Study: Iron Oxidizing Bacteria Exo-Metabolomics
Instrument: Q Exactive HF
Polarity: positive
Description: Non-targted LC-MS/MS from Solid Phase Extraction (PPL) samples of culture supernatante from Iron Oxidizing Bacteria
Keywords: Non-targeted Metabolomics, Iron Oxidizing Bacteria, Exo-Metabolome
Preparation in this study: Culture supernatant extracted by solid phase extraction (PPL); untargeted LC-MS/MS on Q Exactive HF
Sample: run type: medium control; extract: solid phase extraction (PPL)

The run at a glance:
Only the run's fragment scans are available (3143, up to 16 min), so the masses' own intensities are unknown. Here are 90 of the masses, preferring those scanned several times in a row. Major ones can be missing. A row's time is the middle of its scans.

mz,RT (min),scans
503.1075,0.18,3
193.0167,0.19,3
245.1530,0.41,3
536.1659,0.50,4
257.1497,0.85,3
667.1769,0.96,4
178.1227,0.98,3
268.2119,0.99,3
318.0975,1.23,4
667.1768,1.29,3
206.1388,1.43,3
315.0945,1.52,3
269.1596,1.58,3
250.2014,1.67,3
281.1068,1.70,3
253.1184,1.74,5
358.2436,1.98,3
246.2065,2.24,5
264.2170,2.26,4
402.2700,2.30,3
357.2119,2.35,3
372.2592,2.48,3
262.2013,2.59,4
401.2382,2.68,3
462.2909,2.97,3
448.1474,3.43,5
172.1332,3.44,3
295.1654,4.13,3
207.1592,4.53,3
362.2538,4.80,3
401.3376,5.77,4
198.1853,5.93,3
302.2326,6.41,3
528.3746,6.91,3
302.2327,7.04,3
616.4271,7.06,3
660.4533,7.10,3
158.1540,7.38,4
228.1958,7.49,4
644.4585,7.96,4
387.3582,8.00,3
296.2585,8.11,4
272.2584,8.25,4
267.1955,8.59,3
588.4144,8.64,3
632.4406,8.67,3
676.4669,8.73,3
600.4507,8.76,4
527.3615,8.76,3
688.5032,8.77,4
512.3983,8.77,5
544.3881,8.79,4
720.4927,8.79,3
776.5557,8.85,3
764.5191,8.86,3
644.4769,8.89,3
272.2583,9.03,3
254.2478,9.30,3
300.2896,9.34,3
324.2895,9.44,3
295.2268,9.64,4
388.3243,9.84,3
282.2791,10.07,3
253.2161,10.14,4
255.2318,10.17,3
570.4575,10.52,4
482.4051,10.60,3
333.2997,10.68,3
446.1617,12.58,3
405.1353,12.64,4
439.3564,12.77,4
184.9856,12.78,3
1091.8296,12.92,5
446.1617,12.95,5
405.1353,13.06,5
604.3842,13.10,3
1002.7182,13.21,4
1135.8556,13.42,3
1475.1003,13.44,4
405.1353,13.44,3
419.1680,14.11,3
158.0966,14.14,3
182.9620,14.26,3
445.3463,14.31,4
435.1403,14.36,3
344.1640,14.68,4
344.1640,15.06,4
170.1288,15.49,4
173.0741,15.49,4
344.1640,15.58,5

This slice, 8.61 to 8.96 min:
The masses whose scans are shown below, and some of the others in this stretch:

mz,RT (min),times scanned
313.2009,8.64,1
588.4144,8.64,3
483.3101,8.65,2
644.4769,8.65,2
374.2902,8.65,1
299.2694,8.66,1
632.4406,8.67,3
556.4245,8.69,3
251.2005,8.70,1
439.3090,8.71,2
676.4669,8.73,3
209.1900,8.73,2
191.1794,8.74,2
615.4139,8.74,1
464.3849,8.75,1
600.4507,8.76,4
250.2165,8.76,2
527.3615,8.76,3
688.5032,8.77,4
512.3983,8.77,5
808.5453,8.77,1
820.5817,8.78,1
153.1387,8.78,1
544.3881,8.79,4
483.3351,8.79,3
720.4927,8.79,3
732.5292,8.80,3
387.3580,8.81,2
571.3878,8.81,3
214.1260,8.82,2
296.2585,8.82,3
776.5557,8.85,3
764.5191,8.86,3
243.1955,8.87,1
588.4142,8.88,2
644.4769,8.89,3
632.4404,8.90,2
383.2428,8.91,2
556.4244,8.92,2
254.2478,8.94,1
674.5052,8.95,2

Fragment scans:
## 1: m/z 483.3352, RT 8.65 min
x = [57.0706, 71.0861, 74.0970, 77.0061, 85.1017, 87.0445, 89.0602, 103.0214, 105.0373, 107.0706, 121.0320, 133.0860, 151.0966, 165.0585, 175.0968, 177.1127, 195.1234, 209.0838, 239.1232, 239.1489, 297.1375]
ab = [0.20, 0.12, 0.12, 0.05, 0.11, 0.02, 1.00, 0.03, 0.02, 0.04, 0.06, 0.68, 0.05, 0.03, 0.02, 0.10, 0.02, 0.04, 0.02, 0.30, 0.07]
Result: Ion formula probably C24H51O7S+. Confidence 0.53.
Peak assignments: 57.0706 C4H9+ | 71.0861 C5H11+ | 77.0061 C2H5OS+ | 85.1017 C6H13+ | 107.0706 C4H11O3+ | 121.0320 C4H9O2S+ | 151.0966 C6H15O4+ | 239.1489 C10H23O6+ | 297.1375 C12H25O6S+

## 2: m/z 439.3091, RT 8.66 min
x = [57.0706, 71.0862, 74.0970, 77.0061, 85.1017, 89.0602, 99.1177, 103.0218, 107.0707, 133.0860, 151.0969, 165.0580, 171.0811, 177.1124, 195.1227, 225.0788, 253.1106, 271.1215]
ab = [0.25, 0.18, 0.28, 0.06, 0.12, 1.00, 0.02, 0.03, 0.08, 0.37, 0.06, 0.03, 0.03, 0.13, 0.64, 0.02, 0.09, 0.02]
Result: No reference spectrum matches. No formula scored well. Fragments with one fitting formula: 151.0969 C6H15O4+, 133.0860 C6H13O3+, 107.0707 C4H11O3+, 89.0602 C4H9O2+, 85.1017 C6H13+, 74.0970 C4H12N+, 71.0862 C5H11+.

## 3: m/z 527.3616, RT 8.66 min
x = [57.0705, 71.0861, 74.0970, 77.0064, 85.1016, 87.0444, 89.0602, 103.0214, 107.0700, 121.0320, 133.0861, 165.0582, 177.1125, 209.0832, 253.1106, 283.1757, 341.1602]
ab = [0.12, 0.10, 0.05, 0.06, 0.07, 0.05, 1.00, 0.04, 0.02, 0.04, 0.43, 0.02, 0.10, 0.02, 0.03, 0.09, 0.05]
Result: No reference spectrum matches. Tentative formulas, best first: C26H55O8S+ 0.10. Fragments with one fitting formula: 133.0861 C6H13O3+, 89.0602 C4H9O2+, 85.1016 C6H13+, 71.0861 C5H11+, 57.0705 C4H9+.

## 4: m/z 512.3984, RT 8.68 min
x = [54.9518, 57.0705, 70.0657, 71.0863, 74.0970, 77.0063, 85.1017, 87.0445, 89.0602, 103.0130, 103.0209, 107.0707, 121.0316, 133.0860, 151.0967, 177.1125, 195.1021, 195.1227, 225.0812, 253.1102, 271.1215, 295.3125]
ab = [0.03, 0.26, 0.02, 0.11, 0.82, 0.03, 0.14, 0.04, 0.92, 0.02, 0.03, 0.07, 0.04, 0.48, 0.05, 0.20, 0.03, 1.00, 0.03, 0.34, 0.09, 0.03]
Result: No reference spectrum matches. No formula scored well. Fragments with one fitting formula: 151.0967 C6H15O4+, 133.0860 C6H13O3+, 107.0707 C4H11O3+, 89.0602 C4H9O2+, 85.1017 C6H13+, 74.0970 C4H12N+, 57.0705 C4H9+.

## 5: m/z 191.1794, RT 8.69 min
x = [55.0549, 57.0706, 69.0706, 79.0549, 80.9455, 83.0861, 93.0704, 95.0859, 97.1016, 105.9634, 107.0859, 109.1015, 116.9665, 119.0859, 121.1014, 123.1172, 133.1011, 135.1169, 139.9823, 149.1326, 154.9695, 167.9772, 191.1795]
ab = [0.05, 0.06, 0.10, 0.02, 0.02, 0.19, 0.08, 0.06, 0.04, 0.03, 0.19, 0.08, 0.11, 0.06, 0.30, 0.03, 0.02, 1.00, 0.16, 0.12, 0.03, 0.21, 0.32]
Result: Ion formula C14H23+; adduct and structure open. Confidence 1.00.
Candidates for C14H24O [M+H-H2O]+, with the chance of each: CC(C)=CC1(O)C2(C)CCC(C2)C1(C)C, p=0.08 | 2-methyl-4-(2,6,6-trimethylcyclohexen-1-yl)but-3-en-2-ol, CC1=C(C=CC(C)(C)O)C(C)(C)CCC1, p=0.04 | 1,2,3,3,5,6-hexamethylbicyclo[2.2.2]oct-5-en-2-ol, CC1=C(C)C2(C)CCC1C(C)(C)C2(C)O, p=0.03 | something else, p=0.85
Peak assignments: 55.0549 C4H7+ | 57.0706 C4H9+ | 69.0706 C5H9+ | 83.0861 C6H11+ | 93.0704 C7H9+ (loss of C7H14) | 95.0859 C7H11+ (loss of C7H12) | 107.0859 C8H11+ (loss of C6H12) | 109.1015 C8H13+ (loss of C6H10) | 119.0859 C9H11+ (loss of C5H12) | 121.1014 C9H13+ (loss of C5H10) | 135.1169 C10H15+ (loss of C4H8) | 149.1326 C11H17+ (loss of C3H6) | 191.1795 precursor

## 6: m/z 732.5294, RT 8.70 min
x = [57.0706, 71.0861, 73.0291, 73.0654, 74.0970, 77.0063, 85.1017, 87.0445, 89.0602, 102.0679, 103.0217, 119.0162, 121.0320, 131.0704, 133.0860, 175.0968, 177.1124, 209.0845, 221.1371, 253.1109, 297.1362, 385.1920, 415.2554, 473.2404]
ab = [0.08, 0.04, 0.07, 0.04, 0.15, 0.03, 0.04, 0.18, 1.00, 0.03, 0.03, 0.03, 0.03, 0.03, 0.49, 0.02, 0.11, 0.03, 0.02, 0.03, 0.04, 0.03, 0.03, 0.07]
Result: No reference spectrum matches. No formula scored well. Fragments with one fitting formula: 133.0860 C6H13O3+, 89.0602 C4H9O2+, 87.0445 C4H7O2+, 74.0970 C4H12N+, 73.0291 C3H5O2+.

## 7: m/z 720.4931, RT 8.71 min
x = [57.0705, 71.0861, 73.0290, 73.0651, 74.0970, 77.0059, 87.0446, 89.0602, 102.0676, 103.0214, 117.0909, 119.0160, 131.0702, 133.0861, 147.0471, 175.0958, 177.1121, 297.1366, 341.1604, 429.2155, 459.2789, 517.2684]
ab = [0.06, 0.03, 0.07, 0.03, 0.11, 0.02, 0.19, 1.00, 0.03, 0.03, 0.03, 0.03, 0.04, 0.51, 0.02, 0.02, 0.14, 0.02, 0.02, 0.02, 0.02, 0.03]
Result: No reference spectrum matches. No formula scored well. Fragments with one fitting formula: 133.0861 C6H13O3+, 89.0602 C4H9O2+, 87.0446 C4H7O2+, 74.0970 C4H12N+, 73.0290 C3H5O2+, 57.0705 C4H9+.

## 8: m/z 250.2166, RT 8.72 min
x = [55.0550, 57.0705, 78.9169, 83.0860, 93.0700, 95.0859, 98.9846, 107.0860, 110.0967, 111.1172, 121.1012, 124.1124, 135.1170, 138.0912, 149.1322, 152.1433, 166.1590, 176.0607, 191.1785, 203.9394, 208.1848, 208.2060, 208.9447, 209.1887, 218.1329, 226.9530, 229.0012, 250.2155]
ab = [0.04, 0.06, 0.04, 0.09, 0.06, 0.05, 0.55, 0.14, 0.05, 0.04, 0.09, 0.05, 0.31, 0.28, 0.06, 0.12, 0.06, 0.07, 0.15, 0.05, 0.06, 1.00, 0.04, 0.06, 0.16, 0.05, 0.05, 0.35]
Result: Ion formula C16H28NO+; adduct and structure open. Confidence 0.99.
Peak assignments: 57.0705 C4H9+ | 83.0860 C6H11+ | 93.0700 C7H9+ | 95.0859 C7H11+ | 107.0860 C8H11+ | 110.0967 C7H12N+ | 121.1012 C9H13+ | 124.1124 C8H14N+ | 135.1170 C10H15+ | 138.0912 C8H12NO+ | 149.1322 C11H17+ | 152.1433 C10H18N+ (loss of C6H10O) | 166.1590 C11H20N+ (loss of C5H8O) | 208.2060 C14H26N+ (loss of C2H2O) | 250.2155 precursor

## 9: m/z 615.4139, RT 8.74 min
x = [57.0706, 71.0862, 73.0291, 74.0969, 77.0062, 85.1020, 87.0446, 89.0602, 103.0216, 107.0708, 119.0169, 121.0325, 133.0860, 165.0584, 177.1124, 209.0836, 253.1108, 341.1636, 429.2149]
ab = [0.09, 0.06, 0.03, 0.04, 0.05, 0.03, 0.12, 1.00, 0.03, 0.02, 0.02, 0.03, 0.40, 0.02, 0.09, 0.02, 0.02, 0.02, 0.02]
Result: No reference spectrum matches. No formula scored well. Fragments with one fitting formula: 133.0860 C6H13O3+, 89.0602 C4H9O2+, 87.0446 C4H7O2+, 71.0862 C5H11+.

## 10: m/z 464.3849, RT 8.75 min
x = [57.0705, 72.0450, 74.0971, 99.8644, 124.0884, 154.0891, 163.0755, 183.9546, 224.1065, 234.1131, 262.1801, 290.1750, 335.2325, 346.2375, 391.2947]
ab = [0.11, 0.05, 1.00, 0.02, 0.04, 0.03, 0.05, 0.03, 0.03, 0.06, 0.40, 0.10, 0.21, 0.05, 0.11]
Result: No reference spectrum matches. No formula scored well. Fragments with one fitting formula: 74.0971 C4H12N+, 57.0705 C4H9+.

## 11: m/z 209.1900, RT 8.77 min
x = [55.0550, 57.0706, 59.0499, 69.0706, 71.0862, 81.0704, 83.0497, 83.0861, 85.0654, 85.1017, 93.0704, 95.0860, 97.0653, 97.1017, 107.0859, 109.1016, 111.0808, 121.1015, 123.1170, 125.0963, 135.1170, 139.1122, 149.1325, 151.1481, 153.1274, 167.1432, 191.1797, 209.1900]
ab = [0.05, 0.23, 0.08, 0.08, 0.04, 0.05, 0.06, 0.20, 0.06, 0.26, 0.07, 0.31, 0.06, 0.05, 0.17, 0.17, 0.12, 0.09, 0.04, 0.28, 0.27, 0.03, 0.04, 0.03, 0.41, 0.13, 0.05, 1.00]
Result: Ion formula C14H25O+; adduct and structure open. Confidence 1.00.
Peak assignments: 55.0550 C4H7+ | 57.0706 C4H9+ | 59.0499 C3H7O+ | 69.0706 C5H9+ | 71.0862 C5H11+ | 81.0704 C6H9+ | 83.0497 C5H7O+ | 83.0861 C6H11+ | 85.0654 C5H9O+ | 85.1017 C6H13+ | 93.0704 C7H9+ | 95.0860 C7H11+ | 97.0653 C6H9O+ | 97.1017 C7H13+ | 107.0859 C8H11+ | 109.1016 C8H13+ | 111.0808 C7H11O+ (loss of C7H14) | 121.1015 C9H13+ (loss of C5H12O) | 123.1170 C9H15+ (loss of C5H10O) | 125.0963 C8H13O+ (loss of C6H12) | 135.1170 C10H15+ (loss of C4H10O) | 139.1122 C9H15O+ (loss of C5H10) | 149.1325 C11H17+ (loss of C3H8O) | 151.1481 C11H19+ (loss of C3H6O) | 153.1274 C10H17O+ (loss of C4H8) | 167.1432 C11H19O+ (loss of C3H6) | 191.1797 C14H23+ (loss of H2O) | 209.1900 precursor

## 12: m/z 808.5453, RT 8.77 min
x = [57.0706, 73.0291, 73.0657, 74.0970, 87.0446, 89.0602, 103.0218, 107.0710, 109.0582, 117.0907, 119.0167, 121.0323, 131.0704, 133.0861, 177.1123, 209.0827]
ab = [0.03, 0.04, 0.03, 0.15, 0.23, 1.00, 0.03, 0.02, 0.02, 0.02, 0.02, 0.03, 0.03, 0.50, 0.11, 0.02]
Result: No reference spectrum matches. No formula scored well. Fragments with one fitting formula: 133.0861 C6H13O3+, 89.0602 C4H9O2+, 87.0446 C4H7O2+, 74.0970 C4H12N+.

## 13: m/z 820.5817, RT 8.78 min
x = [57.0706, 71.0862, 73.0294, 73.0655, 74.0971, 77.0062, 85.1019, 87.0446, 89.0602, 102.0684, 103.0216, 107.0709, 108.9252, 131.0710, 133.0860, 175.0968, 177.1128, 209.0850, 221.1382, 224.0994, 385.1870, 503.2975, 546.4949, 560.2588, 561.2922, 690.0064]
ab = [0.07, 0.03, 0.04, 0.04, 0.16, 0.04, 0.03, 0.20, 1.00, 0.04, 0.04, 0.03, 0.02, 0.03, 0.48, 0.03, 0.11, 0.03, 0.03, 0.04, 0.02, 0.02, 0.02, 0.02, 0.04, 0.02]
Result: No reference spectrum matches. No formula scored well. Fragments with one fitting formula: 133.0860 C6H13O3+, 89.0602 C4H9O2+, 87.0446 C4H7O2+, 74.0971 C4H12N+.

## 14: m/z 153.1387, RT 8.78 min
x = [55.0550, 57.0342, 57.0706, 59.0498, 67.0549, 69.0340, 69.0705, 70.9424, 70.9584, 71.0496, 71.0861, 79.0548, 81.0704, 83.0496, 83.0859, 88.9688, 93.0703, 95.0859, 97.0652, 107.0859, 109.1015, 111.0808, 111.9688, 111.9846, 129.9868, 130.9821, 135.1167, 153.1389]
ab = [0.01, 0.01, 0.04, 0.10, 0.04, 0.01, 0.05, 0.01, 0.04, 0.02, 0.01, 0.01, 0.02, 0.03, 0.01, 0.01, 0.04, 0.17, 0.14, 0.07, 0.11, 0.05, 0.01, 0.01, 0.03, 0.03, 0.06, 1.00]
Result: Ion formula C9H17N2+; adduct and structure open. This ion alone may not settle the call. Confidence 0.98.
Peak assignments: 55.0550 C4H7+ (loss of C5H10N2) | 57.0706 C4H9+ (loss of C5H8N2) | 67.0549 C5H7+ (loss of C4H10N2) | 69.0705 C5H9+ (loss of C4H8N2) | 71.0861 C5H11+ (loss of C4H6N2) | 79.0548 C6H7+ (loss of C3H10N2) | 81.0704 C6H9+ (loss of C3H8N2) | 83.0859 C6H11+ (loss of C3H6N2) | 93.0703 C7H9+ (loss of C2H8N2) | 95.0859 C7H11+ (loss of C2H6N2) | 107.0859 C8H11+ (loss of CH6N2) | 109.1015 C8H13+ (loss of CH4N2) | 153.1389 precursor

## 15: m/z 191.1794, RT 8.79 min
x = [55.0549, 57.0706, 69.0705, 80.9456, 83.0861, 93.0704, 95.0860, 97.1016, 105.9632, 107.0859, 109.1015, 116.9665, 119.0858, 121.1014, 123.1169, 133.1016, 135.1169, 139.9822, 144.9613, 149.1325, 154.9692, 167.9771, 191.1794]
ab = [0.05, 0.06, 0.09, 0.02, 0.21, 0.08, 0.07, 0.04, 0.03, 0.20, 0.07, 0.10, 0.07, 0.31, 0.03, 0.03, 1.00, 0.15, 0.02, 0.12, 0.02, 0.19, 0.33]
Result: Ion formula C14H23+; adduct and structure open. Confidence 1.00.
Candidates for C14H24O [M+H-H2O]+, with the chance of each: CC(C)=CC1(O)C2(C)CCC(C2)C1(C)C, p=0.08 | 2-methyl-4-(2,6,6-trimethylcyclohexen-1-yl)but-3-en-2-ol, CC1=C(C=CC(C)(C)O)C(C)(C)CCC1, p=0.04 | 1,2,3,3,5,6-hexamethylbicyclo[2.2.2]oct-5-en-2-ol, CC1=C(C)C2(C)CCC1C(C)(C)C2(C)O, p=0.03 | something else, p=0.85
Peak assignments: 55.0549 C4H7+ | 57.0706 C4H9+ | 69.0705 C5H9+ | 83.0861 C6H11+ | 93.0704 C7H9+ (loss of C7H14) | 95.0860 C7H11+ (loss of C7H12) | 107.0859 C8H11+ (loss of C6H12) | 109.1015 C8H13+ (loss of C6H10) | 119.0858 C9H11+ (loss of C5H12) | 121.1014 C9H13+ (loss of C5H10) | 135.1169 C10H15+ (loss of C4H8) | 149.1325 C11H17+ (loss of C3H6) | 191.1794 precursor

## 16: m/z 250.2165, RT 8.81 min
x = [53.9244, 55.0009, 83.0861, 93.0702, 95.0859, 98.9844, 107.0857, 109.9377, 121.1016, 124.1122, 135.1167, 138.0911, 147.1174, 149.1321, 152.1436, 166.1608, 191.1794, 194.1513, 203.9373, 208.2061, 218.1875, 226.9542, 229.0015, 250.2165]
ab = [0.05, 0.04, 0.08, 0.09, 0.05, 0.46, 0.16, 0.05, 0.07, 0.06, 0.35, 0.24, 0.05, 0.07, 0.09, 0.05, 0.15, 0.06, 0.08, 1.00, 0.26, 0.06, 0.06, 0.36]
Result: Ion formula C16H28NO+; adduct and structure open. Confidence 0.99.
Peak assignments: 83.0861 C6H11+ | 93.0702 C7H9+ | 95.0859 C7H11+ | 107.0857 C8H11+ | 121.1016 C9H13+ | 124.1122 C8H14N+ | 135.1167 C10H15+ | 138.0911 C8H12NO+ | 147.1174 C11H15+ | 149.1321 C11H17+ | 152.1436 C10H18N+ (loss of C6H10O) | 191.1794 C14H23+ (loss of C2H5NO) | 208.2061 C14H26N+ (loss of C2H2O) | 250.2165 precursor

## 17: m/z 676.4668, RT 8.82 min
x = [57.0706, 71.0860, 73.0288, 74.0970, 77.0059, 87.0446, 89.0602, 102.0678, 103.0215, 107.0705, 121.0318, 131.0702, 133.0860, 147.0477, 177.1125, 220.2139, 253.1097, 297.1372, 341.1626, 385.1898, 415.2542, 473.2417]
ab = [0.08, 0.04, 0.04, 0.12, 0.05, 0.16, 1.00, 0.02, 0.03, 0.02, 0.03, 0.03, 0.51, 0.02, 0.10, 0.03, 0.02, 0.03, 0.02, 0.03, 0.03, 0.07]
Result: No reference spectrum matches. No formula scored well. Fragments with one fitting formula: 133.0860 C6H13O3+, 89.0602 C4H9O2+, 87.0446 C4H7O2+, 74.0970 C4H12N+.

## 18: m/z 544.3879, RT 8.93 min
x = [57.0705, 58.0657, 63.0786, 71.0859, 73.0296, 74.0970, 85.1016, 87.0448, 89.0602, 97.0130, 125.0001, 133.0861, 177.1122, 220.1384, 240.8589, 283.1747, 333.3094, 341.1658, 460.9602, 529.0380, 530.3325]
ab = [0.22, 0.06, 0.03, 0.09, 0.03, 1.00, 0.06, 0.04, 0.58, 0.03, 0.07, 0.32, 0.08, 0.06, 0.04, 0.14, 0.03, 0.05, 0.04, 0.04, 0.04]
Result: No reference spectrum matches. No formula scored well. Fragments with one fitting formula: 133.0861 C6H13O3+, 89.0602 C4H9O2+, 85.1016 C6H13+, 74.0970 C4H12N+, 71.0859 C5H11+, 58.0657 C3H8N+, 57.0705 C4H9+.

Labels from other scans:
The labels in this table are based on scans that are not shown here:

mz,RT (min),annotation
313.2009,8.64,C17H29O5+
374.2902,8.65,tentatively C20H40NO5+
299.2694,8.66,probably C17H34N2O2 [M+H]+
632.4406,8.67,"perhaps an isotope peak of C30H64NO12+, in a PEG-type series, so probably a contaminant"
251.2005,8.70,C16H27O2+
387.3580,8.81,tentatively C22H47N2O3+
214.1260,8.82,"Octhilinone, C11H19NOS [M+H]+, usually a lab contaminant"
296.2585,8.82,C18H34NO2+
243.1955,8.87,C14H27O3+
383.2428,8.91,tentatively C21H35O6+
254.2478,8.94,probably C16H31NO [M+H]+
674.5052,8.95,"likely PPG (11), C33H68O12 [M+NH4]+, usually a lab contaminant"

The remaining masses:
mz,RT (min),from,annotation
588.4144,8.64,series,"likely an ethoxylated polymer, in a series with steps of C2H4O"
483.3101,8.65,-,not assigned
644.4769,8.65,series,"likely an ethoxylated polymer, in a series with steps of C2H4O"
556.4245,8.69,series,"likely an ethoxylated polymer, in a series with steps of C2H4O"
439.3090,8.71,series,"likely an ethoxylated polymer, in a series with steps of C2H4O"
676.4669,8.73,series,"likely an ethoxylated polymer, in a series with steps of C2H4O"
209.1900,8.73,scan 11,C14H25O+
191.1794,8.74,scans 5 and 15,C14H23+
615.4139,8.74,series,"likely an ethoxylated polymer, in a series with steps of C2H4O"
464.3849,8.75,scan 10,not assigned
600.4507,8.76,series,"likely an ethoxylated polymer, in a series with steps of C2H4O"
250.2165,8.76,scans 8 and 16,C16H28NO+
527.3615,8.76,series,"likely an ethoxylated polymer, in a series with steps of C2H4O"
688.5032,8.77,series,"likely an ethoxylated polymer, in a series with steps of C2H4O"
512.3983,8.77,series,"likely an ethoxylated polymer, in a series with steps of C2H4O"
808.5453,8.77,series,"likely an ethoxylated polymer, in a series with steps of C2H4O"
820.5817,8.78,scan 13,not assigned
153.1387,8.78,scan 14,probably C9H17N2+
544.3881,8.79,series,"likely an ethoxylated polymer, in a series with steps of C2H4O"
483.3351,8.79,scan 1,"tentatively C24H51O7S+, in a PEG-type series, so probably a contaminant"
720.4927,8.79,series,"likely an ethoxylated polymer, in a series with steps of C2H4O"
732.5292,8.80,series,"likely an ethoxylated polymer, in a series with steps of C2H4O"
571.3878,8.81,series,"likely an ethoxylated polymer, in a series with steps of C2H4O"
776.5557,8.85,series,"likely an ethoxylated polymer, in a series with steps of C2H4O"
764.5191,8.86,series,"likely an ethoxylated polymer, in a series with steps of C2H4O"
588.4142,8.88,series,"likely an ethoxylated polymer, in a series with steps of C2H4O"
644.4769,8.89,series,"likely an ethoxylated polymer, in a series with steps of C2H4O"
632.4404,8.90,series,"likely an ethoxylated polymer, in a series with steps of C2H4O"
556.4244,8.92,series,"likely an ethoxylated polymer, in a series with steps of C2H4O"